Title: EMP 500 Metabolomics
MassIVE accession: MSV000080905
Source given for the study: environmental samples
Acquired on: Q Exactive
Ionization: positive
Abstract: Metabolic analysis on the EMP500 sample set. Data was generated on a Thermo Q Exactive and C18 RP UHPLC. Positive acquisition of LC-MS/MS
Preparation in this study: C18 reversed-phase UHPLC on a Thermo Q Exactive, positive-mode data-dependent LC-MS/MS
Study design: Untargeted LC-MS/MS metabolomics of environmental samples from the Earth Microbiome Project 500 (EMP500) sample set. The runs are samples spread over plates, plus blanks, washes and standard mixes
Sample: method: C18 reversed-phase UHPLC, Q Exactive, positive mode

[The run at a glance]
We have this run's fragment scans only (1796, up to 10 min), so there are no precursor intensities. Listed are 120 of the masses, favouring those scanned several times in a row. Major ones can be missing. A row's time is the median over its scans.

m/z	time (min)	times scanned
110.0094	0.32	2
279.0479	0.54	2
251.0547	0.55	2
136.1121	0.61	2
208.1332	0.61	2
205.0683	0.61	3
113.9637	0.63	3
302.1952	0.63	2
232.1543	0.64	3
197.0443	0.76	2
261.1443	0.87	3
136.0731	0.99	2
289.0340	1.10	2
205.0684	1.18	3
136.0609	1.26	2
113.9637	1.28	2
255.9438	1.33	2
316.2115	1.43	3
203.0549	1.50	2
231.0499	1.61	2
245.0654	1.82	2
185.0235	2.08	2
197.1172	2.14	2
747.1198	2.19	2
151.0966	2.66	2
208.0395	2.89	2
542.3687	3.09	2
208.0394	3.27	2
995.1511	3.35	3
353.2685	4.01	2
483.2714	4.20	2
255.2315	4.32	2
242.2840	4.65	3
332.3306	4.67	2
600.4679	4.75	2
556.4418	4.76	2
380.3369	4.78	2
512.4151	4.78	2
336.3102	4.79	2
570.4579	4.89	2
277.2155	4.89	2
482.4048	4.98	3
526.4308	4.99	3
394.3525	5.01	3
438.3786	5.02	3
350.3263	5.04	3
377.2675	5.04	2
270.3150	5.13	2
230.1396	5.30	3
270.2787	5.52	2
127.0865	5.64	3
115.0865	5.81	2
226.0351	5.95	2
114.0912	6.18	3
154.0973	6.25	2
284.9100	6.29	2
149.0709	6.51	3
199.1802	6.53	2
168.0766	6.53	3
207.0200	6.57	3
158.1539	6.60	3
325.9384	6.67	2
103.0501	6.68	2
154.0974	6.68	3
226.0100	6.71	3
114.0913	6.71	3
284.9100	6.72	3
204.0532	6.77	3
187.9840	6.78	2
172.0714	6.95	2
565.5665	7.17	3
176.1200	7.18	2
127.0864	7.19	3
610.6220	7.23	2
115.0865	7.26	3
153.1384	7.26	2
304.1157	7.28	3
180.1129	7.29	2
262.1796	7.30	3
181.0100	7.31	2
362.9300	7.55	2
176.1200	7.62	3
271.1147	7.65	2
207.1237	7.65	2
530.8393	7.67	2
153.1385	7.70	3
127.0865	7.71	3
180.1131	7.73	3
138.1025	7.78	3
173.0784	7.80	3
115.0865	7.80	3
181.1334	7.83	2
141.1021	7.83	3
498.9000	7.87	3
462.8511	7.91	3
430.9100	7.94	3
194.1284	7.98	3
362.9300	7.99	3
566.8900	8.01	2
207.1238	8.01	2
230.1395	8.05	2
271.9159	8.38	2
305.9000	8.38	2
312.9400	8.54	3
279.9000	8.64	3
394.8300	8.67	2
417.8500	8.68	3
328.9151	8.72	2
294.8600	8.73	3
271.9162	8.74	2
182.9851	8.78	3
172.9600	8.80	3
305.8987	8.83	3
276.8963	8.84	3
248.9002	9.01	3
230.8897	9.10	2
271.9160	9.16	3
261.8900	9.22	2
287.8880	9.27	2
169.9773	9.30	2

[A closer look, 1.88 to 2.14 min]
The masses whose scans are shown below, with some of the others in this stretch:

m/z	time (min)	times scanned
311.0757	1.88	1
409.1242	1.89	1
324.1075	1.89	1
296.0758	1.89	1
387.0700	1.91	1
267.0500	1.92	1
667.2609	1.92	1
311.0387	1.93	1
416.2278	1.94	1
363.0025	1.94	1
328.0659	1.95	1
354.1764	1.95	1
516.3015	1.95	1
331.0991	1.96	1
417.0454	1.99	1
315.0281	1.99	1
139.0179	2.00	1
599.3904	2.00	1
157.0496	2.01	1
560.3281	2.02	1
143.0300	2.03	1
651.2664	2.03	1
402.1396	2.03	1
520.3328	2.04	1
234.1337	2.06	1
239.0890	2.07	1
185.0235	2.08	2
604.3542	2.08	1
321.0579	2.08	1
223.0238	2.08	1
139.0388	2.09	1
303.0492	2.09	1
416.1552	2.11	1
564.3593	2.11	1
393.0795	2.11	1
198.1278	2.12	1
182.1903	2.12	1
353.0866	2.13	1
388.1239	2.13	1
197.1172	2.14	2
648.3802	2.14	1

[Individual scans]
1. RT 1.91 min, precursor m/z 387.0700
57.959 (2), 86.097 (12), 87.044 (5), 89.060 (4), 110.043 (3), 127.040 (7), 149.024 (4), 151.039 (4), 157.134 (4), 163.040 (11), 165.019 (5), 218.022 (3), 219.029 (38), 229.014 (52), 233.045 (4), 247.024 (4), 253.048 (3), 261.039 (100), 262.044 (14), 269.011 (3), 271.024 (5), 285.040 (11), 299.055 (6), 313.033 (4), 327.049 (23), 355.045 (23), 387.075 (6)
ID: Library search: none. Ranked ion formulas (unconfirmed): C11H21N2O9P2+ 0.16. Losses from the precursor: CH4O to 355.045, C2H4O2 to 327.049. Small ions: 127.040 C6H7O3+, 86.097 C5H12N+.

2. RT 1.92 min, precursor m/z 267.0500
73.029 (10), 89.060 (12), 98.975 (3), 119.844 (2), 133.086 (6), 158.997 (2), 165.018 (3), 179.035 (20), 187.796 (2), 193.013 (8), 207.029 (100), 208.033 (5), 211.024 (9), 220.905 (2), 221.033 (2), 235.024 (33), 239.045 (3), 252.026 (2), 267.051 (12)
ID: Ion C12H11O7+, likely [M+H]+ of C12H10O7; structure open.
Fragment ions:
- 267.051: precursor
- 235.024: C11H7O6+ (CH4O lost)
- 211.024: C9H7O6+ (C3H4O lost)
- 207.029: C10H7O5+ (C2H4O2 lost)
- 193.013: C9H5O5+ (C3H6O2 lost)
- 179.035: C9H7O4+ (C3H4O3 lost)
- 73.029: C3H5O2+

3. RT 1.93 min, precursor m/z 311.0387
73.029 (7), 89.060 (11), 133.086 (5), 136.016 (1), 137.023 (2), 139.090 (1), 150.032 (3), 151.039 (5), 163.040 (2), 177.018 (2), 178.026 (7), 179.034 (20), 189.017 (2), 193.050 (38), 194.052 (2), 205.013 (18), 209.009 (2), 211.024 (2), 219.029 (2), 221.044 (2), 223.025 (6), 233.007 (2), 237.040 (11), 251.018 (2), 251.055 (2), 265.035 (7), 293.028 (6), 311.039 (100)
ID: Composition C13H11O9+; not identified further.
Fragment ions:
- 311.039: precursor
- 293.028: C13H9O8+ (H2O lost)
- 265.035: C12H9O7+ (CH2O2 lost)
- 251.018: C11H7O7+ (C2H4O2 lost)
- 237.040: C11H9O6+ (C2H2O3 lost)
- 223.025: C10H7O6+ (C3H4O3 lost)
- 221.044: C11H9O5+ (C2H2O4 lost)
- 219.029: C11H7O5+ (C2H4O4 lost)
- 211.024: C9H7O6+
- 193.050: C10H9O4+
- 179.034: C9H7O4+
- 178.026: C9H6O4+•
- 177.018: C9H5O4+
- 163.040: C9H7O3+
- 151.039: C8H7O3+
- 137.023: C7H5O3+
- 73.029: C3H5O2+

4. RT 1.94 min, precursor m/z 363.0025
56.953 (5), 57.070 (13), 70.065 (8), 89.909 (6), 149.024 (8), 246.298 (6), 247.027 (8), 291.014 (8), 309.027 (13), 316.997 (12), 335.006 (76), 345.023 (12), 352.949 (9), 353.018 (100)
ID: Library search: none. No formula scored well. Losses from the precursor: CH2O2 to 316.997. Small ions: 70.065 C4H8N+, 57.070 C4H9+.

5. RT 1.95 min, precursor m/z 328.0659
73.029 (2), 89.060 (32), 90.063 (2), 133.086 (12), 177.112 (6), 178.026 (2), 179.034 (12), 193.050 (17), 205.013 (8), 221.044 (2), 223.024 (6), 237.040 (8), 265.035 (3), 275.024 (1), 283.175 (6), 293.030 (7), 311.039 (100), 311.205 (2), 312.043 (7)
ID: Ion C13H14NO9+, likely [M+NH4]+ of C13H10O9; structure open.
Fragment ions:
- 311.039: C13H11O9+ (NH3 lost)
- 293.030: C13H9O8+ (H2O + NH3 lost)
- 237.040: C11H9O6+ (C2H5NO3 lost)
- 223.024: C10H7O6+
- 193.050: C10H9O4+
- 179.034: C9H7O4+
- 89.060: C4H9O2+

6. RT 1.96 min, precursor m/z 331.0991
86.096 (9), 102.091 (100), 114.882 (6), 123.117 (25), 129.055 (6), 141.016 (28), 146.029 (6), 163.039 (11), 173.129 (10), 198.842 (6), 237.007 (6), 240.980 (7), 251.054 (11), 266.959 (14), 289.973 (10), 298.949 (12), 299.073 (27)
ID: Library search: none. No formula scored well. Losses from the precursor: CH4O to 299.073. Small ions: 129.055 C6H9O3+, 123.117 C9H15+, 102.091 C5H12NO+, 86.096 C5H12N+.

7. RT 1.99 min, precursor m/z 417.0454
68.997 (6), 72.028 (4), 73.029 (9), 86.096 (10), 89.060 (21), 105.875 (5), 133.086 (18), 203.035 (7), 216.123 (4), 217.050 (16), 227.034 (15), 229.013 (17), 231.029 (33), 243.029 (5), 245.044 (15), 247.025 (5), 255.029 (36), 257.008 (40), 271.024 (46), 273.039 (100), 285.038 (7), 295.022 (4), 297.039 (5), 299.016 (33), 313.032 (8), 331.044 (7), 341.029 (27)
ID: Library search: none. No formula scored well. Small ions: 89.060 C4H9O2+, 86.096 C5H12N+, 73.029 C3H5O2+.

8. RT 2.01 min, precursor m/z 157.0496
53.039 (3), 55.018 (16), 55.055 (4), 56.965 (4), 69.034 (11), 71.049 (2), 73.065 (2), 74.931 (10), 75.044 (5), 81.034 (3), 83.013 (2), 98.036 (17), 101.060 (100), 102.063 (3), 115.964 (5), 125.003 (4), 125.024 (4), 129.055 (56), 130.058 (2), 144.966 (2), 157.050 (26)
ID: Ion C7H9O4+, likely [M+H]+ of C7H8O4; structure open.
Fragment ions:
- 157.050: precursor
- 129.055: C6H9O3+ (CO lost)
- 125.024: C6H5O3+ (CH4O lost)
- 101.060: C5H9O2+ (C2O2 lost)
- 75.044: C3H7O2+ (C4H2O2 lost)
- 69.034: C4H5O+ (C3H4O3 lost)
- 55.018: C3H3O+

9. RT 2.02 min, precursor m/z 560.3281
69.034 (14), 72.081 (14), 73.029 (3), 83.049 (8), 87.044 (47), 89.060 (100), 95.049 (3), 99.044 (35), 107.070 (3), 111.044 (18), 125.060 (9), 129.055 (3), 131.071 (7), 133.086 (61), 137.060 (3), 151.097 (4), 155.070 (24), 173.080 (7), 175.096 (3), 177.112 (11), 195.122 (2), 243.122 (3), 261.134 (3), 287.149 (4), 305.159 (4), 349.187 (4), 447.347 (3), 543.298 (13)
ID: Ion C24H50NO13+, likely [M+NH4]+ of C24H46O13; structure open.
Fragment ions:
- 287.149: C14H23O6+
- 177.112: C8H17O4+
- 173.080: C8H13O4+
- 155.070: C8H11O3+
- 133.086: C6H13O3+
- 131.071: C6H11O3+
- 125.060: C7H9O2+
- 111.044: C6H7O2+
- 99.044: C5H7O2+
- 89.060: C4H9O2+
- 87.044: C4H7O2+
- 83.049: C5H7O+
- 69.034: C4H5O+

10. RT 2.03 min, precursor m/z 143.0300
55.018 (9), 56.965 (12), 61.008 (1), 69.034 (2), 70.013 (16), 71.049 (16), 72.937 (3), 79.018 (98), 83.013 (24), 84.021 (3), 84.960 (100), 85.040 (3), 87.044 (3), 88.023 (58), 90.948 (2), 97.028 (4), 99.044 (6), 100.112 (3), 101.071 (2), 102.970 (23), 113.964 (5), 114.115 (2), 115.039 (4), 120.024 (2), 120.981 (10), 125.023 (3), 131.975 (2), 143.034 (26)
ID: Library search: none. No formula scored well. Small ions: 71.049 C4H7O+.

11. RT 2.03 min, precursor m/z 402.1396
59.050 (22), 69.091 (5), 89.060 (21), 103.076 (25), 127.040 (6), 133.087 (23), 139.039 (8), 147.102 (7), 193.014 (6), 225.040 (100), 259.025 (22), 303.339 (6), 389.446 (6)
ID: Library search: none. No formula scored well. Small ions: 147.102 C7H15O3+, 139.039 C7H7O3+, 133.087 C6H13O3+, 103.076 C5H11O2+, 89.060 C4H9O2+, 59.050 C3H7O+.

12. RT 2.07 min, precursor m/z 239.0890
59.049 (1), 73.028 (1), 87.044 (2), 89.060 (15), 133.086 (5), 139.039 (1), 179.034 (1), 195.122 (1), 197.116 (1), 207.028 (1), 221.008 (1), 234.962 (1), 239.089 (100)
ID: [M+Na]+ of C10H16O5; best candidate, uncertain: Lactone G (AA-DEG), O=C1CCCCC(=O)OCCOCCO1. Another ion of the same compound would help confirm this.
Fragment ions:
- 239.089: precursor
- 139.039: C7H7O3+
- 133.086: C6H13O3+
- 89.060: C4H9O2+
- 87.044: C4H7O2+
- 73.028: C3H5O2+
- 59.049: C3H7O+

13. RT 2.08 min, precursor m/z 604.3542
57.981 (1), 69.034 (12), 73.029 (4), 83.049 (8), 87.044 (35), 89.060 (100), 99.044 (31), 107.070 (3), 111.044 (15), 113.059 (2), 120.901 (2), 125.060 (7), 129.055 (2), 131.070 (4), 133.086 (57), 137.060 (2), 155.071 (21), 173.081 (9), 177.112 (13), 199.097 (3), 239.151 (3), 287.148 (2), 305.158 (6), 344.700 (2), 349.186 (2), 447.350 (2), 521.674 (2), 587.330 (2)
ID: Ion C26H54NO14+, likely [M+NH4]+ of C26H50O14; structure open.
Fragment ions:
- 305.158: C14H25O7+
- 177.112: C8H17O4+
- 173.081: C8H13O4+
- 155.071: C8H11O3+
- 133.086: C6H13O3+
- 131.070: C6H11O3+
- 125.060: C7H9O2+
- 111.044: C6H7O2+
- 99.044: C5H7O2+
- 89.060: C4H9O2+
- 87.044: C4H7O2+
- 83.049: C5H7O+
- 69.034: C4H5O+

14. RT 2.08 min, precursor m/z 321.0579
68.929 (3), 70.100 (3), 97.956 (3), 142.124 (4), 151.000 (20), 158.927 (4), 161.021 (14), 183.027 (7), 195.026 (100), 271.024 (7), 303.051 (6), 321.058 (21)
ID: Ion formula probably C15H13O8+. This scan alone may not settle the call. Some main peaks are unassigned, so the spectrum may be mixed.

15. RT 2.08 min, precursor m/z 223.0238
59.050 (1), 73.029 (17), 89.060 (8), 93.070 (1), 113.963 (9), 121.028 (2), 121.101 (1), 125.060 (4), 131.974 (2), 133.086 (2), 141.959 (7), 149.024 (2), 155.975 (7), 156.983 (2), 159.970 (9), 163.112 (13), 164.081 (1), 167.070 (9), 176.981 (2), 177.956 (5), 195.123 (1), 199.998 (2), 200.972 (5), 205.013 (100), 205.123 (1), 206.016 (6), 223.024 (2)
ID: Ion C10H7O6+, likely [M+H]+ of C10H6O6; structure open.

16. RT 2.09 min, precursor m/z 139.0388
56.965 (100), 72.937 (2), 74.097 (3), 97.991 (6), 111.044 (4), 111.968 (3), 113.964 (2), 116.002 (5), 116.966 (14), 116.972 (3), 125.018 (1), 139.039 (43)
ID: Ion formula probably C7H7O3+. Some main peaks are unassigned, so the spectrum may be mixed.

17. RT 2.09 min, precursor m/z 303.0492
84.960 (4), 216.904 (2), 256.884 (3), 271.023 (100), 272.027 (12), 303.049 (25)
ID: Composition C15H11O7+; not identified further.

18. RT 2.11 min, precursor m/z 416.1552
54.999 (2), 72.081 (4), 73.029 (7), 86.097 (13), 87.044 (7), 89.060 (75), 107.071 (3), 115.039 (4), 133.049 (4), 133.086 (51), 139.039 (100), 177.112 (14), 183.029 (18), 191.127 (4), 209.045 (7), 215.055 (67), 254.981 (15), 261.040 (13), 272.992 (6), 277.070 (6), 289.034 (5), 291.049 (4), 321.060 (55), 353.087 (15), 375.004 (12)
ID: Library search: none. Ranked ion formulas (unconfirmed): C18H26NO10+ 0.76. Assuming C18H26NO10+: peaks explained: 353.087 C16H17O9+, 321.060 C15H13O8+, 215.055 C9H11O6+, 209.045 C10H9O5+, 191.127 C9H19O4+, 183.029 C8H7O5+, 177.112 C8H17O4+, 139.039 C7H7O3+, 133.086 C6H13O3+, 115.039 C5H7O3+, 89.060 C4H9O2+, 87.044 C4H7O2+, 73.029 C3H5O2+.

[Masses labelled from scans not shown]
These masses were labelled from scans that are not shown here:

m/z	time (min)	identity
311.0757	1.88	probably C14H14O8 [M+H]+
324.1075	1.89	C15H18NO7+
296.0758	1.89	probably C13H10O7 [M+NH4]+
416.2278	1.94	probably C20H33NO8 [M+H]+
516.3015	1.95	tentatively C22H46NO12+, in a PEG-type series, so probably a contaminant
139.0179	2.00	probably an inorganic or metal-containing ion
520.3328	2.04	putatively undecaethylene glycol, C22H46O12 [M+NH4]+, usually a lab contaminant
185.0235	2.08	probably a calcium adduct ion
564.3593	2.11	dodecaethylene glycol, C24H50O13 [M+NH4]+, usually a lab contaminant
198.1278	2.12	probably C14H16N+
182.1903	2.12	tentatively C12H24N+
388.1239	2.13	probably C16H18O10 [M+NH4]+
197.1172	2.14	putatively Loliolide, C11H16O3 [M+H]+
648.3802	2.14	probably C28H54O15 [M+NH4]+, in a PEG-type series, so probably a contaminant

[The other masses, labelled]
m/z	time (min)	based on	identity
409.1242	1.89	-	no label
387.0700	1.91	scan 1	no label
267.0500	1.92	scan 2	probably C12H10O7 [M+H]+
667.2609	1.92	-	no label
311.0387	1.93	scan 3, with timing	probably [M+H]+ of the molecule that gives 328.0659 (C13H10O9)
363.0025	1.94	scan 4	no label
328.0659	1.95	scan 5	probably C13H10O9 [M+NH4]+
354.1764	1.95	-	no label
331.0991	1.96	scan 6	no label
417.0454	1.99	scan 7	no label
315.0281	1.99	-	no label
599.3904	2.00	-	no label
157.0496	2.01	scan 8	probably C7H8O4 [M+H]+
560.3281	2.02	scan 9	probably C24H46O13 [M+NH4]+, in a PEG-type series, so probably a contaminant
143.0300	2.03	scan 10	no label
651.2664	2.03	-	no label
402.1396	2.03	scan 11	no label
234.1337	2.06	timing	probably [M+NH4]+ of the molecule that gives 239.0890 (tentatively Lactone G (AA-DEG)), usually a lab contaminant
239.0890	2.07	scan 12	tentatively Lactone G (AA-DEG), C10H16O5 [M+Na]+, usually a lab contaminant
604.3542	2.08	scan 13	probably C26H50O14 [M+NH4]+, in a PEG-type series, so probably a contaminant
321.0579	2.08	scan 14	tentatively C15H13O8+ (the spectrum may be mixed)
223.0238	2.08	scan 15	probably C10H6O6 [M+H]+
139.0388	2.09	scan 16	tentatively C7H7O3+ (the spectrum may be mixed)
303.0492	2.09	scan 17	C15H11O7+
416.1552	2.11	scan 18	no label
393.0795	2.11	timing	probably [M+Na]+ of the molecule that gives 388.1239 (C16H18O10)
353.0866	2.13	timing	probably [M+H-H2O]+ of the molecule that gives 388.1239 (C16H18O10)

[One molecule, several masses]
- At 1.95 min, 2 masses probably come from one molecule, C13H10O9: 328.0659 [M+NH4]+ and 311.0387 [M+H]+.
- At 2.07 min, 2 masses probably come from one molecule, tentatively Lactone G (AA-DEG) (C10H16O5), usually a lab contaminant: 239.0890 [M+Na]+ and 234.1337 [M+NH4]+.
- At 2.13 min, 3 masses probably come from one molecule, C16H18O10: 388.1239 [M+NH4]+, 393.0795 [M+Na]+ and 353.0866 [M+H-H2O]+.